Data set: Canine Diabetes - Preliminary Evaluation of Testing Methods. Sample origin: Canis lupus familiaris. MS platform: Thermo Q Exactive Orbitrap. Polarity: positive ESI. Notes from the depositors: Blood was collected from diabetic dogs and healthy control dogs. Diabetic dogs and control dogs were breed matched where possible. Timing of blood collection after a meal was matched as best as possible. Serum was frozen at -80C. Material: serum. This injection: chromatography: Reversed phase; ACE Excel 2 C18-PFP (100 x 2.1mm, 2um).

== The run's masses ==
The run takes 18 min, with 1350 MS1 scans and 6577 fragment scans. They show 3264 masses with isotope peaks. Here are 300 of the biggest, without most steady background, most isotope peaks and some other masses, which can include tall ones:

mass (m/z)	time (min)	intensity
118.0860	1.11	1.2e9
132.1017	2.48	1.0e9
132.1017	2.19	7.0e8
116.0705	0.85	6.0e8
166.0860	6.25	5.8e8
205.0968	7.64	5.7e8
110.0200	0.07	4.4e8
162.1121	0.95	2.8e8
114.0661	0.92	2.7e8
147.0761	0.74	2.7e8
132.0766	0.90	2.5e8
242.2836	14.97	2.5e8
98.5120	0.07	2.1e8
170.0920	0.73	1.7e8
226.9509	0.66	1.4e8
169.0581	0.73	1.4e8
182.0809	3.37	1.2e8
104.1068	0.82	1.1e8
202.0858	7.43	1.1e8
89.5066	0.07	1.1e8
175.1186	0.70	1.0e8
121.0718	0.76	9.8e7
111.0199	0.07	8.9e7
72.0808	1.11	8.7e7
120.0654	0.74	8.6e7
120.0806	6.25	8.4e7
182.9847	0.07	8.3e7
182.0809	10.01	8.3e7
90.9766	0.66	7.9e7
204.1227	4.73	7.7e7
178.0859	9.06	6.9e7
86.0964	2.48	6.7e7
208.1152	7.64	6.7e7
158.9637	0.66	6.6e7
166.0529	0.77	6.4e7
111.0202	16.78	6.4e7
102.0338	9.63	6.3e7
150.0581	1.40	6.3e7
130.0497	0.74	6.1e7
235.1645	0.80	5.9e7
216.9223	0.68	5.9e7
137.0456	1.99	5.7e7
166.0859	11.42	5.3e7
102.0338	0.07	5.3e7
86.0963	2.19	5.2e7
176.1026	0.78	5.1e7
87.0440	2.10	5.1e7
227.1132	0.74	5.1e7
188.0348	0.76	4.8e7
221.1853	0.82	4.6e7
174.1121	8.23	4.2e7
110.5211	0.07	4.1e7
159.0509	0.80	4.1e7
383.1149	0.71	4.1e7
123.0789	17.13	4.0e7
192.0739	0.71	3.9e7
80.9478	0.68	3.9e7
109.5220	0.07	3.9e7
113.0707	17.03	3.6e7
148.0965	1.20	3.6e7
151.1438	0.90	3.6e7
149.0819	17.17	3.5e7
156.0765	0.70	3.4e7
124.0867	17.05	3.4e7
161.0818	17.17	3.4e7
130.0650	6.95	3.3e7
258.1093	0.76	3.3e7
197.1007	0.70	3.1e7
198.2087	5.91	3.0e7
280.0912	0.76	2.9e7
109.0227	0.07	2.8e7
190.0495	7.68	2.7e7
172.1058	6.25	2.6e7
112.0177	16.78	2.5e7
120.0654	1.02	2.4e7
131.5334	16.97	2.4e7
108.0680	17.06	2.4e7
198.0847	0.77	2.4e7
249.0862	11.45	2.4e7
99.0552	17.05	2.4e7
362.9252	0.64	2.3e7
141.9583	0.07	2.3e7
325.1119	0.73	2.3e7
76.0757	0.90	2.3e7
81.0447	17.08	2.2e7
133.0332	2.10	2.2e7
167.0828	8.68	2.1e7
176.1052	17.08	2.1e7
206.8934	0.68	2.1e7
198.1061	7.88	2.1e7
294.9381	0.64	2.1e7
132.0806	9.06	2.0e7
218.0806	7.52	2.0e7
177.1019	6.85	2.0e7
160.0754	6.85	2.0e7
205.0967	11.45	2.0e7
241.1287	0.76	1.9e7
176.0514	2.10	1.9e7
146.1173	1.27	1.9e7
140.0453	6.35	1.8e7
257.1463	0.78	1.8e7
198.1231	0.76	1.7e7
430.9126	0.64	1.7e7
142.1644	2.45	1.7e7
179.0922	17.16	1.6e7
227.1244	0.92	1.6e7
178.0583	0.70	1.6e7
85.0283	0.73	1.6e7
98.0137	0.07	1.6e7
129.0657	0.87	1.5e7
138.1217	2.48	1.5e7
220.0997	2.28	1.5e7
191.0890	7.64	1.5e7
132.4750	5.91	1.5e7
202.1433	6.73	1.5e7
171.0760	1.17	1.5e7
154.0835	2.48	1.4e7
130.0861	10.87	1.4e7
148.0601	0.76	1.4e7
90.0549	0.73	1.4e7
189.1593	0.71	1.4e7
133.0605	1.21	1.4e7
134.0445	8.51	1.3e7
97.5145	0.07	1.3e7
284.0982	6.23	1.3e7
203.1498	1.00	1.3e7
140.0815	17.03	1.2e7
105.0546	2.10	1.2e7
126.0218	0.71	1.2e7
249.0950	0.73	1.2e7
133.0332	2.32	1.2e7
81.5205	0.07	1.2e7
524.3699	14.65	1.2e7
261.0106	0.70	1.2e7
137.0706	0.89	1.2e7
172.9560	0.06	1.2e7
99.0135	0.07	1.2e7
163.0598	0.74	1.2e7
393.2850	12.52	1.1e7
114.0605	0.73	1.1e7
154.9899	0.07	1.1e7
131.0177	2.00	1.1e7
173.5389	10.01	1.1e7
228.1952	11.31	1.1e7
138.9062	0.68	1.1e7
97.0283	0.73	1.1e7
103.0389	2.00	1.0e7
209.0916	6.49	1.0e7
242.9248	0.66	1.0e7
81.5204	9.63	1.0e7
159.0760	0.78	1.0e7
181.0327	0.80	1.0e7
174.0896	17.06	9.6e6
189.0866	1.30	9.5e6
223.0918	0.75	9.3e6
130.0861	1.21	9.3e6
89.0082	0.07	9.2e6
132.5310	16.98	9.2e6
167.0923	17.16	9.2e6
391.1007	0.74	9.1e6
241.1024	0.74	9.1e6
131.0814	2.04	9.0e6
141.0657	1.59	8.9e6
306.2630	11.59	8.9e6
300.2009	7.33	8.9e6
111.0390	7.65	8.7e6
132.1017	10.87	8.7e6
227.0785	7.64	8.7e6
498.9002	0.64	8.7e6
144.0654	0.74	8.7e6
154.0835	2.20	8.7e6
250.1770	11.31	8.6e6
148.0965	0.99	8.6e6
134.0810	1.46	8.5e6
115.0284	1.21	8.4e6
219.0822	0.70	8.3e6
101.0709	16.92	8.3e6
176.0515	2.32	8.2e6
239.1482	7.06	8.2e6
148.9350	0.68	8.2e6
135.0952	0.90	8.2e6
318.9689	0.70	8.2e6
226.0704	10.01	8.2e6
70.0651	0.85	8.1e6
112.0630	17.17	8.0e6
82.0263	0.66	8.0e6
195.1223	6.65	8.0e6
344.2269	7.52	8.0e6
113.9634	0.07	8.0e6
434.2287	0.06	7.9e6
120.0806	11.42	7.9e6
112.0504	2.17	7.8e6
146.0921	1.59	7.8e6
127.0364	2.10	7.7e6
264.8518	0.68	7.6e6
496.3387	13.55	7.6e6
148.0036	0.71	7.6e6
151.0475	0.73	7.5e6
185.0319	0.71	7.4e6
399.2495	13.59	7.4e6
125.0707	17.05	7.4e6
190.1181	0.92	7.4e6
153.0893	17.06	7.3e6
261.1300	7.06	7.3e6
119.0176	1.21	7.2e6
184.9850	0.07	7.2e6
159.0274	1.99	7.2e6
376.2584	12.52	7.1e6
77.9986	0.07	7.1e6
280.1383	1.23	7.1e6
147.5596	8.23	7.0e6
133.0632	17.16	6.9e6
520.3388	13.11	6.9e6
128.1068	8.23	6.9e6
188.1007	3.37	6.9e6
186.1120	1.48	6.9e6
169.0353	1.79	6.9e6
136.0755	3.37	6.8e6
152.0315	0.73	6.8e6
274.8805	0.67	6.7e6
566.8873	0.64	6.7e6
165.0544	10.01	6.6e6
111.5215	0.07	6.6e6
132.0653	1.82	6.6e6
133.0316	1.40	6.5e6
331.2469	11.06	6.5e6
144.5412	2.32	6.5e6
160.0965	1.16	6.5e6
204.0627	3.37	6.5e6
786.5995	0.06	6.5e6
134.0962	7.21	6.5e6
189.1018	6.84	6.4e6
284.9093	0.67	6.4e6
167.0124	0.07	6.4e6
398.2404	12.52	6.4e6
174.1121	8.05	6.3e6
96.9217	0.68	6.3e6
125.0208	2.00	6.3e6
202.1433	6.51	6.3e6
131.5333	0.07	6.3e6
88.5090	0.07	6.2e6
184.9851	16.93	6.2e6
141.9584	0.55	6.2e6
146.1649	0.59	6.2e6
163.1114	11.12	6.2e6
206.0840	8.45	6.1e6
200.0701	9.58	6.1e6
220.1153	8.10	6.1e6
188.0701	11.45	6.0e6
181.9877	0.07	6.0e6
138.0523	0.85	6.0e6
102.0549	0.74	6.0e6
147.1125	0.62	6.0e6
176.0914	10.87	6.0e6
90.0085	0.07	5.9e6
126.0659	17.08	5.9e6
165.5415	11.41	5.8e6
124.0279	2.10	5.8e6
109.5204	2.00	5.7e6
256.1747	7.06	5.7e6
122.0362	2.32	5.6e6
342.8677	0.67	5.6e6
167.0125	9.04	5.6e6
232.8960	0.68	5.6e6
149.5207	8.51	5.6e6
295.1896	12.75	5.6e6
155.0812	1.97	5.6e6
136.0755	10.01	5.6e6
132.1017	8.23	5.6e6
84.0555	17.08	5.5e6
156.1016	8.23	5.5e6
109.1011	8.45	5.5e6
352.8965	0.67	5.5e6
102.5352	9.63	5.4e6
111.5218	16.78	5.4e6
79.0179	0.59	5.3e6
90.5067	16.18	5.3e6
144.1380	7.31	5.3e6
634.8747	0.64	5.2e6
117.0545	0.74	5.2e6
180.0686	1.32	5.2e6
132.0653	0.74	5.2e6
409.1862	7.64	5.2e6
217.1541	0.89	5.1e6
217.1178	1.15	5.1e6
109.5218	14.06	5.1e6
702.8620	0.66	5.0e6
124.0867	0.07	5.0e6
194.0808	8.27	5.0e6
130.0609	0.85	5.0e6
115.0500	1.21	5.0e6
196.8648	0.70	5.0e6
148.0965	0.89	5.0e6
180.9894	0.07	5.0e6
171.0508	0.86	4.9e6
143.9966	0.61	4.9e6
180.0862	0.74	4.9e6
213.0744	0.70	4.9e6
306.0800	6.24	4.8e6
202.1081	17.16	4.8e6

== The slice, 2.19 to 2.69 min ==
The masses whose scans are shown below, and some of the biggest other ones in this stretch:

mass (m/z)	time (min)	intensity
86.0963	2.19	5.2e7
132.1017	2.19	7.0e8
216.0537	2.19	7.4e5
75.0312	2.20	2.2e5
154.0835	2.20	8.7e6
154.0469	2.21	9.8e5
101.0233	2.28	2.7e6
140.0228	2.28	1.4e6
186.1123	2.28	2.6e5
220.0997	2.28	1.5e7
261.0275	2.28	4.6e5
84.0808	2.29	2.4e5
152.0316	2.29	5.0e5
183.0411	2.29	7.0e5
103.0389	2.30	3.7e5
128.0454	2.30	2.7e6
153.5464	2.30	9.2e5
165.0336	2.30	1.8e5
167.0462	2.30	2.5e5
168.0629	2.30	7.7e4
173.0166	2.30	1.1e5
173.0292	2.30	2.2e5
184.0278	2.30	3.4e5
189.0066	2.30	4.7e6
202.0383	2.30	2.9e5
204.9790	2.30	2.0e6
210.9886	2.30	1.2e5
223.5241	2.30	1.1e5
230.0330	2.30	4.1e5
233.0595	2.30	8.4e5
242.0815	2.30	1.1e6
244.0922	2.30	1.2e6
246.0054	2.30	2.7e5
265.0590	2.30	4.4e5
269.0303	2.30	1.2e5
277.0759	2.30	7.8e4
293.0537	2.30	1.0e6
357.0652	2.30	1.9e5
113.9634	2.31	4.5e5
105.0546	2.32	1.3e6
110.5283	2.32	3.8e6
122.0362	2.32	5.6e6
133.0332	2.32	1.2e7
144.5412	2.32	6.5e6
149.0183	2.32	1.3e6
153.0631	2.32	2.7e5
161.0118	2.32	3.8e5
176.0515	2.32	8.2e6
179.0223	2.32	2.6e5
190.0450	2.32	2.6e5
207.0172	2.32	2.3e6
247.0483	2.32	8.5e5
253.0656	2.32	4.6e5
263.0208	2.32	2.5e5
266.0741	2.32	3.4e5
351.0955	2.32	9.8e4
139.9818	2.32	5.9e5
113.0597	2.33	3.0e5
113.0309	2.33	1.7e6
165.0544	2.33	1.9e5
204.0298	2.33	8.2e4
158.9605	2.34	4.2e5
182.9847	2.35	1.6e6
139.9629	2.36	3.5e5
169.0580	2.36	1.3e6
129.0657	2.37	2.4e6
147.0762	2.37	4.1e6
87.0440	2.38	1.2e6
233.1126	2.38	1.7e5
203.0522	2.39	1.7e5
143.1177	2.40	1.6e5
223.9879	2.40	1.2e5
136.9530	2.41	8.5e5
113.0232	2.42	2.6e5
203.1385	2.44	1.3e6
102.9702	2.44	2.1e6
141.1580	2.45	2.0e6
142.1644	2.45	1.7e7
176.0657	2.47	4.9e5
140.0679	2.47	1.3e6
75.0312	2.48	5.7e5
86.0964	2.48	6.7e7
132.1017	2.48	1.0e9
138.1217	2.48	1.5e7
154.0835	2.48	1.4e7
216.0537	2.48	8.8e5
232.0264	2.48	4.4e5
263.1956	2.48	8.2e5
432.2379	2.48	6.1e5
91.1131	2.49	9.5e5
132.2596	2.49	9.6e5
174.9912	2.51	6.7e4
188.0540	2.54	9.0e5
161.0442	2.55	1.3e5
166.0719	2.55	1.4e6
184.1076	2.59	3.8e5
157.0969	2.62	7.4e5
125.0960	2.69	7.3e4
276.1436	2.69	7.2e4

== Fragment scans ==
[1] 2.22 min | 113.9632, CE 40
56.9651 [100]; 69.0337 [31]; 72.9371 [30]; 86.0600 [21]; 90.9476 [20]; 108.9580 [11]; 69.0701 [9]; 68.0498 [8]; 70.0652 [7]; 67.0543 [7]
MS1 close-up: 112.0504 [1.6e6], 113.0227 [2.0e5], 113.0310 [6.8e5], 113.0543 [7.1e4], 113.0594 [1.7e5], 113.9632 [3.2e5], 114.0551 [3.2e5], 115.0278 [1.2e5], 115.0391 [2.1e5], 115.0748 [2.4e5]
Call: Reads as iron adduct ion (FeC2H4NO+). This scan alone may not settle the call. (p = 0.95) The spectrum may be mixed.

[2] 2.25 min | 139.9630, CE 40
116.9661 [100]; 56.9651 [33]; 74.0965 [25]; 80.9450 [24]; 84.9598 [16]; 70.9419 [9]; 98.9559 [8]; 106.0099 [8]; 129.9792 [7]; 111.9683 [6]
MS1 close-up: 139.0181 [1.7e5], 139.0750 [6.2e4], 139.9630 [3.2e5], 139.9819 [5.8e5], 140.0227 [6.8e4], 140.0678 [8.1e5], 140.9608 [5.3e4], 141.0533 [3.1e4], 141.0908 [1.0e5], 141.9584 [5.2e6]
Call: Reads as inorganic or metal-containing ion. (p = 0.80) The spectrum may be mixed.

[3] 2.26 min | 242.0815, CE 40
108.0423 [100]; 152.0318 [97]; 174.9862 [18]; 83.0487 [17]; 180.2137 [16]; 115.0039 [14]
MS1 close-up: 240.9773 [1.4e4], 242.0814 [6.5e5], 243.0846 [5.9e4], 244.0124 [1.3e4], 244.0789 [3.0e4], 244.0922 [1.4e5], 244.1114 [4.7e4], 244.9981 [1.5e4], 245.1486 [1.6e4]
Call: Composition C9H17NNaO3S+; not identified further. This ion alone may not settle the call. (p = 0.98).
Peak formulas, by exact mass:
  m/z 152.0318 C5H7NNaO3+ loss of C4H10S
  m/z 108.0423 C4H7NNaO+
  m/z 83.0487 C5H7O+

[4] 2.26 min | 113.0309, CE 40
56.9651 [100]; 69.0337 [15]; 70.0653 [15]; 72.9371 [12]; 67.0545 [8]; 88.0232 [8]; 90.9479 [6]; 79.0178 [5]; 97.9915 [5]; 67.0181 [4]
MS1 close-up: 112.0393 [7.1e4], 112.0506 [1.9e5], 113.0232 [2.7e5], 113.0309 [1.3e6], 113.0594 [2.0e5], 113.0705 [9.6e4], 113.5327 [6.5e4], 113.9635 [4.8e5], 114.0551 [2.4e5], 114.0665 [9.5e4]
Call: No annotation.

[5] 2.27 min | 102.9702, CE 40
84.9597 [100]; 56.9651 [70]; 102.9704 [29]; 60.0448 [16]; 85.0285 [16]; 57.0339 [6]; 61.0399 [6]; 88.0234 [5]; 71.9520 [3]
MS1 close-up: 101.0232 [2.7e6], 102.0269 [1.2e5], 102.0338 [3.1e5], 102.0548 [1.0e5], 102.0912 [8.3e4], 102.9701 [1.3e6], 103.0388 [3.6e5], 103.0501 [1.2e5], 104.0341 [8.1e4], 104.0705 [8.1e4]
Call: Reads as inorganic or metal-containing ion. This scan alone may not settle the call. (p = 0.78)

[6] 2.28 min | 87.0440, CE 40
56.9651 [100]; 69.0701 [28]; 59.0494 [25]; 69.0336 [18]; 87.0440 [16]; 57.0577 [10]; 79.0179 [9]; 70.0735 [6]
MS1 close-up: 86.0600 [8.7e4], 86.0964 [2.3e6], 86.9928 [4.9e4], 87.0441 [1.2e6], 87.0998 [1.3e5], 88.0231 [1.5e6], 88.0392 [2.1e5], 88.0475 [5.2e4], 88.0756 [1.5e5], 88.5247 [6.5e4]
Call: Tentative composition C4H7O2+. This scan alone may not settle the call. Much of the strong signal is not assigned to this ion.

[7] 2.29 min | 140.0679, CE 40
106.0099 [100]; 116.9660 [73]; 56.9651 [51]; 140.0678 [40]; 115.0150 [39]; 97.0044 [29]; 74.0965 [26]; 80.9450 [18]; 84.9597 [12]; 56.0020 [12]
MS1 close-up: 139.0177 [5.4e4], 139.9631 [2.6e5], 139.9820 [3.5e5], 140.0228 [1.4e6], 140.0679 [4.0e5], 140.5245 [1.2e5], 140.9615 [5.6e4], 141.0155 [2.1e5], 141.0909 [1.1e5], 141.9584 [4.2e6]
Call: Reads as inorganic or metal-containing ion. This scan alone may not settle the call. (p = 0.78) The spectrum may be mixed.

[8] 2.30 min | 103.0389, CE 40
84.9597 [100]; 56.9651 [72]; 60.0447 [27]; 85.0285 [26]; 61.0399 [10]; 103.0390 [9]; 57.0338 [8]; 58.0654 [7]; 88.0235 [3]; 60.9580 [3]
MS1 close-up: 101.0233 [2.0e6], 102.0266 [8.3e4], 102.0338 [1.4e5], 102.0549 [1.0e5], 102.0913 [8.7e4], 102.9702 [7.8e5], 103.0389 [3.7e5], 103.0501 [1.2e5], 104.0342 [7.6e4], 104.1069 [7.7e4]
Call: Composition C4H7O3+; not identified further. This scan alone may not settle the call. Much of the strong signal is not assigned to this ion. The spectrum may be mixed.

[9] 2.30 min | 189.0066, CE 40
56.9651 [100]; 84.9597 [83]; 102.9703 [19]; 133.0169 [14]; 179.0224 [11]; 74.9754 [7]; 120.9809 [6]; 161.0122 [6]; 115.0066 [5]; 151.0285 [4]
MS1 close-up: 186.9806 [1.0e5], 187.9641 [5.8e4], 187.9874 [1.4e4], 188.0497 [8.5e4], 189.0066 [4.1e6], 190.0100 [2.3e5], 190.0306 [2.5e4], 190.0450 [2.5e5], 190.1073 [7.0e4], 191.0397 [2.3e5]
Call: Reads as calcium adduct ion (CaC5H9O5+). (p = 0.65)

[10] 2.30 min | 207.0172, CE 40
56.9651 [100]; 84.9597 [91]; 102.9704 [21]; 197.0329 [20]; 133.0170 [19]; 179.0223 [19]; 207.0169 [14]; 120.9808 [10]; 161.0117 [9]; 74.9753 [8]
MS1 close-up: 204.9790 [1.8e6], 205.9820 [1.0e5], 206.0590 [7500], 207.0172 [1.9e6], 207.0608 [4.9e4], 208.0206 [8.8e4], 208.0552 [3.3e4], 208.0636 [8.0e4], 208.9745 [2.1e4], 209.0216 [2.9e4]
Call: Reads as calcium adduct ion (CaC5H11O6+). (p = 0.79)

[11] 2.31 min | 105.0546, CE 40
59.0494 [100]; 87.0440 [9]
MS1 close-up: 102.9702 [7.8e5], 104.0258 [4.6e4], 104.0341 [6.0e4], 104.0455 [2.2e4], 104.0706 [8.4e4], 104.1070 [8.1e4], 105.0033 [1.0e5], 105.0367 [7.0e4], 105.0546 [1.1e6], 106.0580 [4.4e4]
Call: C4H9O3+; most likely C4H8O3 as [M+H]+. No structure assigned. (p = 1.00).
Peak formulas, by exact mass:
  m/z 87.0440 C4H7O2+ loss of H2O
  m/z 59.0494 C3H7O+ loss of CH2O2
Chance of each structure for C4H8O3 [M+H]+:
  2-Methyllactate, CC(C)(O)C(=O)O, p=0.26
  Methyl lactate, COC(=O)C(C)O, p=0.09
  2-hydroxybutyric acid, CCC(O)C(=O)O, p=0.08
  3-Hydroxyisobutyric acid, CC(CO)C(=O)O, p=0.06
  not listed, p=0.51

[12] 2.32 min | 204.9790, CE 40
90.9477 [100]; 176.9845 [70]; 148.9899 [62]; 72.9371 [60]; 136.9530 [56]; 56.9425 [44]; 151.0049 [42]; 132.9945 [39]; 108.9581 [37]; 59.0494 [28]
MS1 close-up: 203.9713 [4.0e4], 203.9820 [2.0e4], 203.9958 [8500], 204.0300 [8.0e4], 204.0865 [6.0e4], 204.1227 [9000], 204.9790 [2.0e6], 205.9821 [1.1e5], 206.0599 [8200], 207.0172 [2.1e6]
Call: Reads as inorganic or metal-containing ion. (p = 0.80)

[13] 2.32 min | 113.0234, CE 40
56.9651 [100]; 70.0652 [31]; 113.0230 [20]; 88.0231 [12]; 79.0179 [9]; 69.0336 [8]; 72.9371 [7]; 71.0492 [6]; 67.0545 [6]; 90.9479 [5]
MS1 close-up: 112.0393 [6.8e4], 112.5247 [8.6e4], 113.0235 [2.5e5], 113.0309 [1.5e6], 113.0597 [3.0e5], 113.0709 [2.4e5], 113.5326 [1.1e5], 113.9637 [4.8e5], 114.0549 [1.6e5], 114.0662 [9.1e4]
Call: Unassigned. The spectrum may be mixed.

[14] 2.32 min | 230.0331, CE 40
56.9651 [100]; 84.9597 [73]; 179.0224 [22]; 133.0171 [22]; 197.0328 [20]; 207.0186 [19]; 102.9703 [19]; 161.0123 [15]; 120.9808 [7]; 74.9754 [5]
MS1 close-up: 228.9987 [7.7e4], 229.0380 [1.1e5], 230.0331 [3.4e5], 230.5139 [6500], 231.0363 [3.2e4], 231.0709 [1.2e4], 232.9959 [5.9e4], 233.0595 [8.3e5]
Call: Reads as calcium adduct ion (CaC7H12NO5+). (p = 0.87)

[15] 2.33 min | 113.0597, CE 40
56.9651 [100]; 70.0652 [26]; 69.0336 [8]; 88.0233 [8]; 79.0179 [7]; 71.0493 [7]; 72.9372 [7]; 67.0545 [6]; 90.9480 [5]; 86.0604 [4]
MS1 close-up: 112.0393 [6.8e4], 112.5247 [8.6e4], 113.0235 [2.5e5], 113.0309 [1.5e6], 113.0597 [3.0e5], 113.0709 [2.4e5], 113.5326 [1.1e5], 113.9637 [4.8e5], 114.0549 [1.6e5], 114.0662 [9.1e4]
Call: Not annotated. The spectrum may be mixed.

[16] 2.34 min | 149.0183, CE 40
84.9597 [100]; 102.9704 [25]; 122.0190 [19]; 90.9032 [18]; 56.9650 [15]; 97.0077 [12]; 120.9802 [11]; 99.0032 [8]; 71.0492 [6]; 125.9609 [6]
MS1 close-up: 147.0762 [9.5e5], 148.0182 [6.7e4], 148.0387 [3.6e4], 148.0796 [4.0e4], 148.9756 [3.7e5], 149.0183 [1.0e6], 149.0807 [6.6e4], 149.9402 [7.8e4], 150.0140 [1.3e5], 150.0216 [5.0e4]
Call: Appears at about the same time as scan 11, and together they fit one molecule, C4H8O3, as [M+H]+ there and [M+2Na-H]+ here. Going by this scan only: Reads as inorganic or metal-containing ion. (p = 0.80)

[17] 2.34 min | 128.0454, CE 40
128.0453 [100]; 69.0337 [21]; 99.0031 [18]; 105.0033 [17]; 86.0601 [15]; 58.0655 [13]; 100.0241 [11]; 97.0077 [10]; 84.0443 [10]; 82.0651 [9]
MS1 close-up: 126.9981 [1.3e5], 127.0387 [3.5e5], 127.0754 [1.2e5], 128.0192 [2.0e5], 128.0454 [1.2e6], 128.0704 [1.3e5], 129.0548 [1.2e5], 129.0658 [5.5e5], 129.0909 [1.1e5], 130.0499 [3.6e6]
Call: Composition C4H6N3O2+; not identified further. This scan alone may not settle the call.

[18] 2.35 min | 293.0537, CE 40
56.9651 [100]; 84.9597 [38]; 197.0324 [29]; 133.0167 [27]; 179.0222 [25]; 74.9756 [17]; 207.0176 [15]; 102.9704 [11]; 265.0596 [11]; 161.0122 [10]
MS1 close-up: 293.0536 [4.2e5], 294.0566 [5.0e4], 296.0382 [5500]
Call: Reads as inorganic or metal-containing ion. (p = 0.80)

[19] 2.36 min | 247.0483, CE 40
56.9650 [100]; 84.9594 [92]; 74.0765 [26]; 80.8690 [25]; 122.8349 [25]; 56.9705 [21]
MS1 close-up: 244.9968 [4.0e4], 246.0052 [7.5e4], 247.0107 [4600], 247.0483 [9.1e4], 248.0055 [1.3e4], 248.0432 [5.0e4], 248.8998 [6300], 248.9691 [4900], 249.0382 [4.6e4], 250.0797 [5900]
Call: Reads as inorganic or metal-containing ion. (p = 0.65)

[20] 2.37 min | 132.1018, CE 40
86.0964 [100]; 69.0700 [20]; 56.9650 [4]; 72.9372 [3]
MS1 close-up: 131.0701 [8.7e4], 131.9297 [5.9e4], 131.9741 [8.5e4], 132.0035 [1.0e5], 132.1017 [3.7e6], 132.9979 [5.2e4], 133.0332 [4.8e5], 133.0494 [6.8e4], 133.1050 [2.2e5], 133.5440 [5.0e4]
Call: [M+H]+ of C6H13NO2; a weak lead is Isoleucine, CCC(C)C(N)C(=O)O or something close to it. (p = 0.52).
Peak formulas, by exact mass:
  m/z 86.0964 C5H12N+ loss of CH2O2
  m/z 69.0700 C5H9+ loss of CH5NO2

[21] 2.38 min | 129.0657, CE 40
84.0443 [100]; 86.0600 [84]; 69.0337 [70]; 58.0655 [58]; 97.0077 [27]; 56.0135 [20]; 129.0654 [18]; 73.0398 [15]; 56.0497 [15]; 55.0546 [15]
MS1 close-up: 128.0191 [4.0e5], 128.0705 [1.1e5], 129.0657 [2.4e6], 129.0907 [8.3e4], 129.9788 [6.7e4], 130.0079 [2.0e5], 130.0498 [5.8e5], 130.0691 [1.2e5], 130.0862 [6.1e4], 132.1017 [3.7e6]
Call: Formula C5H8N2O2, ion [M+H]+. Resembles 5,6-dihydro thymine (C1NC(=O)NC(=O)C1C) but not peak for peak; possibly an isomer.
Peak formulas, by exact mass:
  m/z 129.0654 C5H9N2O2+ (precursor)
  m/z 86.0600 C4H8NO+ loss of HNCO
  m/z 84.0443 C4H6NO+ loss of CH3NO
  m/z 73.0398 C2H5N2O+ loss of C3H4O
  m/z 69.0337 C4H5O+ loss of CH4N2O
  m/z 58.0655 C3H8N+ loss of C2HNO2
  m/z 56.0135 C2H2NO+ loss of C3H7NO

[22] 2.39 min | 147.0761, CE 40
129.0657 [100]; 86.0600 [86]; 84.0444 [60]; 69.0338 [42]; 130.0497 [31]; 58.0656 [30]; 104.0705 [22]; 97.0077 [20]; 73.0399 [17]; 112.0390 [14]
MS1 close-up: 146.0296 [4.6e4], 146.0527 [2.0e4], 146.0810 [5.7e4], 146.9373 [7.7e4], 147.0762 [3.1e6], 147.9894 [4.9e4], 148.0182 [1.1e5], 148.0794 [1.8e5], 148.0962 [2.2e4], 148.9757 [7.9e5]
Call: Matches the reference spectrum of beta-Ureidoisobutyric acid. Formula C5H10N2O3, ion [M+H]+, structure CC(CNC(N)=O)C(=O)O.
Peak formulas, by exact mass:
  m/z 129.0657 C5H9N2O2+ loss of H2O
  m/z 112.0390 C5H6NO2+ loss of H2O + NH3
  m/z 104.0705 C4H10NO2+ loss of HNCO
  m/z 86.0600 C4H8NO+ loss of CH3NO2
  m/z 84.0444 C4H6NO+ loss of CH5NO2
  m/z 73.0399 C2H5N2O+ loss of C3H6O2
  m/z 69.0338 C4H5O+ loss of CH6N2O2
  m/z 58.0656 C3H8N+ loss of C2H3NO3

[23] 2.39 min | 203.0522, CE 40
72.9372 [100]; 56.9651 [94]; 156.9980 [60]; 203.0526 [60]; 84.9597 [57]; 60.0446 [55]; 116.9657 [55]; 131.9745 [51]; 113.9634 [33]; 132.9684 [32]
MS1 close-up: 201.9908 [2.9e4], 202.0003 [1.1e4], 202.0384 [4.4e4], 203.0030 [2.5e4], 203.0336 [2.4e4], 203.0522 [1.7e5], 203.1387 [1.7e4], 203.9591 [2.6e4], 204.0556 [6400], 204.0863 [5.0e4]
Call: Reads as inorganic or metal-containing ion. This scan alone may not settle the call. (p = 0.78)

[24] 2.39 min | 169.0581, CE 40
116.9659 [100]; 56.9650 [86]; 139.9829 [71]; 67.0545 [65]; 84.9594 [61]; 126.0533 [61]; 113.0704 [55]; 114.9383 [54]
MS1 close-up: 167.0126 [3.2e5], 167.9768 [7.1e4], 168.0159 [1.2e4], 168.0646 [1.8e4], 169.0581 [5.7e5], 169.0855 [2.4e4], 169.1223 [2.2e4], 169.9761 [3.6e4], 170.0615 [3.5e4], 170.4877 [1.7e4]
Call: Comes out with scan 22, and the two masses fit one molecule, C5H10N2O3, as [M+H]+ there and [M+Na]+ here. So this ion is probably C5H10N2NaO3+.

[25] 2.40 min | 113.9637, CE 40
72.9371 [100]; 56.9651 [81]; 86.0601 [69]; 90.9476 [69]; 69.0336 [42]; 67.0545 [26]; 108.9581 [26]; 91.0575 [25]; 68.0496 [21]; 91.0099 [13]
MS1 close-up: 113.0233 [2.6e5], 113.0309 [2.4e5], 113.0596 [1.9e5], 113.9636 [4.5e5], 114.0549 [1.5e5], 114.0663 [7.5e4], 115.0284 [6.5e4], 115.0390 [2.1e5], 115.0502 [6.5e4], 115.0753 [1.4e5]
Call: Reads as iron adduct ion (FeC2H4NO+). This scan alone may not settle the call. (p = 0.95)

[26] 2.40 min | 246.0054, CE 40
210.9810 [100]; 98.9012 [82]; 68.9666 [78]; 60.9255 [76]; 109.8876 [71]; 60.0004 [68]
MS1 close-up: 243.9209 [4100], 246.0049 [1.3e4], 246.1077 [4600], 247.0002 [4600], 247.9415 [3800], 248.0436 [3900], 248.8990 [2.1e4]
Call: Reads as inorganic or metal-containing ion. (p = 0.65)

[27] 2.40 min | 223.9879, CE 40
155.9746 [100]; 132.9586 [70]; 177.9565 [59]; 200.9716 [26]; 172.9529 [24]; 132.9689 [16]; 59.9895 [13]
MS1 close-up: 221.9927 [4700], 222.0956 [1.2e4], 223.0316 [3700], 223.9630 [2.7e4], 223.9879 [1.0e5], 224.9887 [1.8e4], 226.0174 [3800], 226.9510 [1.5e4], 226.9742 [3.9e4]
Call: Reads as inorganic or metal-containing ion. (p = 0.65)

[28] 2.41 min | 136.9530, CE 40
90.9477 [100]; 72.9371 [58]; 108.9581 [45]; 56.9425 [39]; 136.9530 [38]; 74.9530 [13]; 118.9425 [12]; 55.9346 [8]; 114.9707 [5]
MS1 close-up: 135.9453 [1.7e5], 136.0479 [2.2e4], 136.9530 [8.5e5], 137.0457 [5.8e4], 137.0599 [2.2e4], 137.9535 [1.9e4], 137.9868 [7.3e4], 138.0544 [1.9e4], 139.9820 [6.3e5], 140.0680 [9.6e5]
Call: Reads as inorganic or metal-containing ion. (p = 0.80)

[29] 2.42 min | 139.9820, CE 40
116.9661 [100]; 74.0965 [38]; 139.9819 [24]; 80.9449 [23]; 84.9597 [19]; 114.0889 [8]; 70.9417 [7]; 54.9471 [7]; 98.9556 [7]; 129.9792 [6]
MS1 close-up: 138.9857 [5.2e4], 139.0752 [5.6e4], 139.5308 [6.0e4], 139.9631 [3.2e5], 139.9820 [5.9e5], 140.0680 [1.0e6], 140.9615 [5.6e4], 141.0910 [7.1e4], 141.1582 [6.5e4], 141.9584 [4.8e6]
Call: Reads as inorganic or metal-containing ion. (p = 0.80) The spectrum may be mixed.

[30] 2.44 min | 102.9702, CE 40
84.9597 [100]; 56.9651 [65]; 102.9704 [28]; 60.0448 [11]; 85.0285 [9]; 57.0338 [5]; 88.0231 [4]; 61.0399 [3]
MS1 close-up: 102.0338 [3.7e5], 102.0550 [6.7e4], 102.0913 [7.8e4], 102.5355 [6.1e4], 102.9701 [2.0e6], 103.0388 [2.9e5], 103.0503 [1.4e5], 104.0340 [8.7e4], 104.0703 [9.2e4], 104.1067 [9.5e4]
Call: Precursor loses H2O to 84.9597, CH2O2 to 56.9651.

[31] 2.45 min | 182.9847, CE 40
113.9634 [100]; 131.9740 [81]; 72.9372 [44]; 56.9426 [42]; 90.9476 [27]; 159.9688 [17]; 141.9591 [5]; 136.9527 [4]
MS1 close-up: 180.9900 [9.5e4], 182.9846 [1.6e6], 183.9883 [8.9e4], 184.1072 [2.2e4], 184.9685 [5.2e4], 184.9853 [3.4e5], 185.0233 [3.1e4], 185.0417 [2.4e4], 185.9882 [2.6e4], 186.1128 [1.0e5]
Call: Reads as inorganic or metal-containing ion. (p = 0.80)

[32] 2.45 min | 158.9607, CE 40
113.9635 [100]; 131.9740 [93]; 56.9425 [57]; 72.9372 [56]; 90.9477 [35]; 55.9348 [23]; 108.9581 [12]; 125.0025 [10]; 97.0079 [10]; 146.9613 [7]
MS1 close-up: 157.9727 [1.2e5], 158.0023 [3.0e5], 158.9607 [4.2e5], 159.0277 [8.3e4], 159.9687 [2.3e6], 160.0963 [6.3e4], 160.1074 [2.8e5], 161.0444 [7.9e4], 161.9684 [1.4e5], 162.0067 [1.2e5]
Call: Reads as inorganic or metal-containing ion. (p = 0.80)

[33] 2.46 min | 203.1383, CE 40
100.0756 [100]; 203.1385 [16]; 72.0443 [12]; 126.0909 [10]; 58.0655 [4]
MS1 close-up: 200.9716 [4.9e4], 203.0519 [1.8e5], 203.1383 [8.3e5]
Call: Composition C9H19N2O3+; not identified further. (p = 1.00).
Peak formulas, by exact mass:
  m/z 203.1385 C9H19N2O3+ (precursor)
  m/z 126.0909 C7H12NO+ loss of C2H7NO2
  m/z 100.0756 C5H10NO+
  m/z 72.0443 C3H6NO+
  m/z 58.0655 C3H8N+

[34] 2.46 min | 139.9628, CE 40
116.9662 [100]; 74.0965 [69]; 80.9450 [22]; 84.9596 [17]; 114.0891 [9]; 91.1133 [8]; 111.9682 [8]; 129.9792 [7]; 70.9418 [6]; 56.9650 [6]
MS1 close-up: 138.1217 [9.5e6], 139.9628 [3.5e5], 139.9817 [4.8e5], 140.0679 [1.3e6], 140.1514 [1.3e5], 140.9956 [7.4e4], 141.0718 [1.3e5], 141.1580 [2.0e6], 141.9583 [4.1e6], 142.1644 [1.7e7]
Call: Reads as inorganic or metal-containing ion. (p = 0.80) The spectrum may be mixed.

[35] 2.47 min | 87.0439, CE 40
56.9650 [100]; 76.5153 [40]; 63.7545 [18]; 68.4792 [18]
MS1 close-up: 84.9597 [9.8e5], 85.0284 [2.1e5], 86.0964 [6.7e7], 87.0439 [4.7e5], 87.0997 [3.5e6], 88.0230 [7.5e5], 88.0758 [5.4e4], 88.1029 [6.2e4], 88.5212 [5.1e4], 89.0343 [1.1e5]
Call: Tentative composition C4H7O2+. This scan alone may not settle the call. The spectrum may be mixed.

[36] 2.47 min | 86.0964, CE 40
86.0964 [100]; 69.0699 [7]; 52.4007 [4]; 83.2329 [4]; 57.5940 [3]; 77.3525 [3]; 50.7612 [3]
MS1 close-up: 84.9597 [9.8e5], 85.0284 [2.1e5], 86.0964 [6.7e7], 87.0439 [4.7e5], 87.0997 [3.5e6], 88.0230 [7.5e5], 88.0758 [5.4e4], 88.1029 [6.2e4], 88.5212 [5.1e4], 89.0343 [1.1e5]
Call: Appears at about the same time as scan 20, whose fragments include this mass, so it may be a piece formed before the scan. Going by this scan only: Composition C5H12N+; not identified further. May be an in-source fragment.

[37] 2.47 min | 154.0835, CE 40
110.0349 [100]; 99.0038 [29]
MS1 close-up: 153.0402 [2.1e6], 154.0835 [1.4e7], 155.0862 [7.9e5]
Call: Appears at about the same time as scan 20, and together they fit one molecule, C6H13NO2, as [M+H]+ there and [M+Na]+ here. That would make the ion C6H13NNaO2+.

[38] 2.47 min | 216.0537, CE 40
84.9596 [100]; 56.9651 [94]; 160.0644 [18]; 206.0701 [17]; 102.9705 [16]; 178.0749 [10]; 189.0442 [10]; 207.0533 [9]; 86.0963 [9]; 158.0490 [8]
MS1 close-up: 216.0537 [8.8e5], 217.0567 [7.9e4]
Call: Reads as calcium adduct ion (CaC7H14NO4+). (p = 0.83)

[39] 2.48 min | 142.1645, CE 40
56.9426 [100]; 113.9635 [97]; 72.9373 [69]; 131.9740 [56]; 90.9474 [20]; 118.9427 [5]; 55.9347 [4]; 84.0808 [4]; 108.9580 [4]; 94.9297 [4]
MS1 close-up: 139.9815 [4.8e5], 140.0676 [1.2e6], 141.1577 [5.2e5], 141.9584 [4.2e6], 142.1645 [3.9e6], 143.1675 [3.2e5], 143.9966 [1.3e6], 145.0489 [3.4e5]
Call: Reads as inorganic or metal-containing ion. (p = 0.80) The spectrum may be mixed.

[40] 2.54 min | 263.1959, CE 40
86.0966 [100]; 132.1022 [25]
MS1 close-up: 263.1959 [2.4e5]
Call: Comes out with scan 20, and together they fit one molecule, C6H13NO2, as [M+H]+ there and [2M+H]+ here. That would make the ion C12H27N2O4+.
Peak formulas, by exact mass:
  m/z 132.1022 C6H14NO2+
  m/z 86.0966 C5H12N+

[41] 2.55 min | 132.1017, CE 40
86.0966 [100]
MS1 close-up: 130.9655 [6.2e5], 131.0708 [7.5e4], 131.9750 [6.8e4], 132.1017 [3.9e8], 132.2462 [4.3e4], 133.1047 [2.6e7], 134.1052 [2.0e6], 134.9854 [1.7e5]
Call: C6H14NO2+; most likely C6H13NO2 as [M+H]+. No structure assigned. (p = 0.99). Likely class: Carboxylic acids and derivatives.
Peak formulas, by exact mass:
  m/z 86.0966 C5H12N+ loss of CH2O2
Chance of each structure for C6H13NO2 [M+H]+:
  Leucine, CC(C)CC(N)C(=O)O, p=0.50
  Isoleucine, CCC(C)C(N)C(=O)O, p=0.06
  not listed, p=0.44

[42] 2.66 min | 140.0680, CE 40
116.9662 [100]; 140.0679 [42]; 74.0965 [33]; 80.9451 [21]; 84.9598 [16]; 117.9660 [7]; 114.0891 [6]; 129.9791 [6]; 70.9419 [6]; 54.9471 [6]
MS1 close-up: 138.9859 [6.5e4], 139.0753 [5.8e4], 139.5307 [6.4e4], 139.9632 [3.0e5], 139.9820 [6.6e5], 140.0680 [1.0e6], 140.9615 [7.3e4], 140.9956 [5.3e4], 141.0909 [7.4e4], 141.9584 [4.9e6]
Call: Reads as inorganic or metal-containing ion. (p = 0.80) The spectrum may be mixed.

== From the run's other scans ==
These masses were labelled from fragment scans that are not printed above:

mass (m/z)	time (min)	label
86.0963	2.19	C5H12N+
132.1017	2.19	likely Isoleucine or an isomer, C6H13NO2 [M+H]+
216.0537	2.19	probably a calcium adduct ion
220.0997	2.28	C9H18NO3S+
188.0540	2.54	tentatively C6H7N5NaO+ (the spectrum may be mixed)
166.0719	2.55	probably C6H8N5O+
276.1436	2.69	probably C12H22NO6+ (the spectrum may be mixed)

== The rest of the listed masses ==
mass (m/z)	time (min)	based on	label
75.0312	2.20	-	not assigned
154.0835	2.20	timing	probably [M+Na]+ of the molecule that gives 132.1017 (likely Isoleucine or an isomer)
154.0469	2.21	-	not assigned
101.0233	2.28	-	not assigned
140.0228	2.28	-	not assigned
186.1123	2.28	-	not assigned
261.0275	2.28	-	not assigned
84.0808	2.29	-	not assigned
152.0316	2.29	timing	probably an in-source fragment of the molecule that gives 242.0815 (C9H17NNaO3S+)
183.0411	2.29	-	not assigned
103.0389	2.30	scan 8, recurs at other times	probably C4H7O3+ (the spectrum may be mixed) (perhaps background, or a peak's tail)
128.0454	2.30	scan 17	probably C4H6N3O2+
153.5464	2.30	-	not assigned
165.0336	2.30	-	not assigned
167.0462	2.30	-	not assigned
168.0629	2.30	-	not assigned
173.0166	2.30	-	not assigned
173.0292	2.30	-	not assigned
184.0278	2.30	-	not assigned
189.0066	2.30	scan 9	probably a calcium adduct ion
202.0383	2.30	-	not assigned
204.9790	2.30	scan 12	probably an inorganic or metal-containing ion
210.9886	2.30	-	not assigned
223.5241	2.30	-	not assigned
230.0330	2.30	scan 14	probably a calcium adduct ion
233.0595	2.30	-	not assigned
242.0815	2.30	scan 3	probably C9H17NNaO3S+
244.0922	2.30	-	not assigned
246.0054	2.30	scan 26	probably an inorganic or metal-containing ion
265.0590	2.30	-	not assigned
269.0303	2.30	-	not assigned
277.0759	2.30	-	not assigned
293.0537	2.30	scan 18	probably an inorganic or metal-containing ion
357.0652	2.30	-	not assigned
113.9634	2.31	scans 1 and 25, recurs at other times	probably an iron adduct ion (perhaps background, or a peak's tail)
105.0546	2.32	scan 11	probably C4H8O3 [M+H]+
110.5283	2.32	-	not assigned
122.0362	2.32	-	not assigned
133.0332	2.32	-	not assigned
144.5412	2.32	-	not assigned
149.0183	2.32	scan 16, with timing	probably [M+2Na-H]+ of the molecule that gives 105.0546 (C4H8O3)
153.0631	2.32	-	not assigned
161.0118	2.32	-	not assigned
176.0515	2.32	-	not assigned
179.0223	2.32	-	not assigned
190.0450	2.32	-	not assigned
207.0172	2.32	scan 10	probably a calcium adduct ion
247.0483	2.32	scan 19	probably an inorganic or metal-containing ion
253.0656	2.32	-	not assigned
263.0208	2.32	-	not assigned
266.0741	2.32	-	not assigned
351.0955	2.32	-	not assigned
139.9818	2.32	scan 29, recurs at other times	probably an inorganic or metal-containing ion (perhaps background, or a peak's tail)
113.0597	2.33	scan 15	not assigned
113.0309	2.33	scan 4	not assigned
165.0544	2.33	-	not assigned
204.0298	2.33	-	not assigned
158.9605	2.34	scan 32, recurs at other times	probably an inorganic or metal-containing ion (perhaps background, or a peak's tail)
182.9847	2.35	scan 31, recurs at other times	probably an inorganic or metal-containing ion (perhaps background, or a peak's tail)
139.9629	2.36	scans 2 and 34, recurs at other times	probably an inorganic or metal-containing ion (perhaps background, or a peak's tail)
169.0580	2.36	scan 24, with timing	probably [M+Na]+ of the molecule that gives 147.0762 (putatively beta-Ureidoisobutyric acid)
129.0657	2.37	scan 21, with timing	tentatively 5,6-dihydro thymine or an isomer, C5H8N2O2 [M+H]+, though it may just be [M+H-H2O]+ of the molecule that gives 147.0762 (putatively beta-Ureidoisobutyric acid)
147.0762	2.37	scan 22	putatively beta-Ureidoisobutyric acid, C5H10N2O3 [M+H]+
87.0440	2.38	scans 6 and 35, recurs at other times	tentatively C4H7O2+ (the spectrum may be mixed) (perhaps background, or a peak's tail)
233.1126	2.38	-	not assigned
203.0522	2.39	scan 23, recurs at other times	probably an inorganic or metal-containing ion (perhaps background, or a peak's tail)
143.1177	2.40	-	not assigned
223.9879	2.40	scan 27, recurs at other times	probably an inorganic or metal-containing ion (perhaps background, or a peak's tail)
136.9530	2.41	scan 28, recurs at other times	probably an inorganic or metal-containing ion (perhaps background, or a peak's tail)
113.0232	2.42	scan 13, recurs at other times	not assigned (perhaps background, or a peak's tail)
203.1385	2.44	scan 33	C9H19N2O3+
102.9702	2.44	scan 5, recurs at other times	probably an inorganic or metal-containing ion (perhaps background, or a peak's tail)
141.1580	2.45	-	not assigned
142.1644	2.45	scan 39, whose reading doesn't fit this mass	not assigned
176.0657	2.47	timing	probably [M+2Na-H]+ of the molecule that gives 132.1017 (tentatively Isoleucine or an isomer)
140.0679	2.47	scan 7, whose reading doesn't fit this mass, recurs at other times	not assigned (perhaps background, or a peak's tail)
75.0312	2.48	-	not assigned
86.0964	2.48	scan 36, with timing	C5H12N+, probably an in-source fragment of the molecule that gives 132.1017 (tentatively Isoleucine or an isomer)
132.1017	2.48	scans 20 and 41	tentatively Isoleucine or an isomer, C6H13NO2 [M+H]+
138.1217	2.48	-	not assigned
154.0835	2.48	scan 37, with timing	probably [M+Na]+ of the molecule that gives 132.1017 (tentatively Isoleucine or an isomer)
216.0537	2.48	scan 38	probably a calcium adduct ion
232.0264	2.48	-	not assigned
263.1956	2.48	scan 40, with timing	probably [2M+H]+ of the molecule that gives 132.1017 (tentatively Isoleucine or an isomer)
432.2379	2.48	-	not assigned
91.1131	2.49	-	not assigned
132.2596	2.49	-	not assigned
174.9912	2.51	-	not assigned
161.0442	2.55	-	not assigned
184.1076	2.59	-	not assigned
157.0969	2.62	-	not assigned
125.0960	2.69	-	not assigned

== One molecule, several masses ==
- At 2.19 min, 2 masses probably come from one molecule, likely Isoleucine or an isomer (C6H13NO2): 132.1017 [M+H]+ and 154.0835 [M+Na]+.
- At 2.32 min, 2 masses probably come from one molecule, C4H8O3: 105.0546 [M+H]+ and 149.0183 [M+2Na-H]+.
- At 2.37 min, 2 masses probably come from one molecule, putatively beta-Ureidoisobutyric acid (C5H10N2O3): 147.0762 [M+H]+ and 169.0580 [M+Na]+.
- At 2.48 min, 5 masses probably come from one molecule, tentatively Isoleucine or an isomer (C6H13NO2): 132.1017 [M+H]+, 154.0835 [M+Na]+, 176.0657 [M+2Na-H]+, 263.1956 [2M+H]+ and 86.0964 fragment.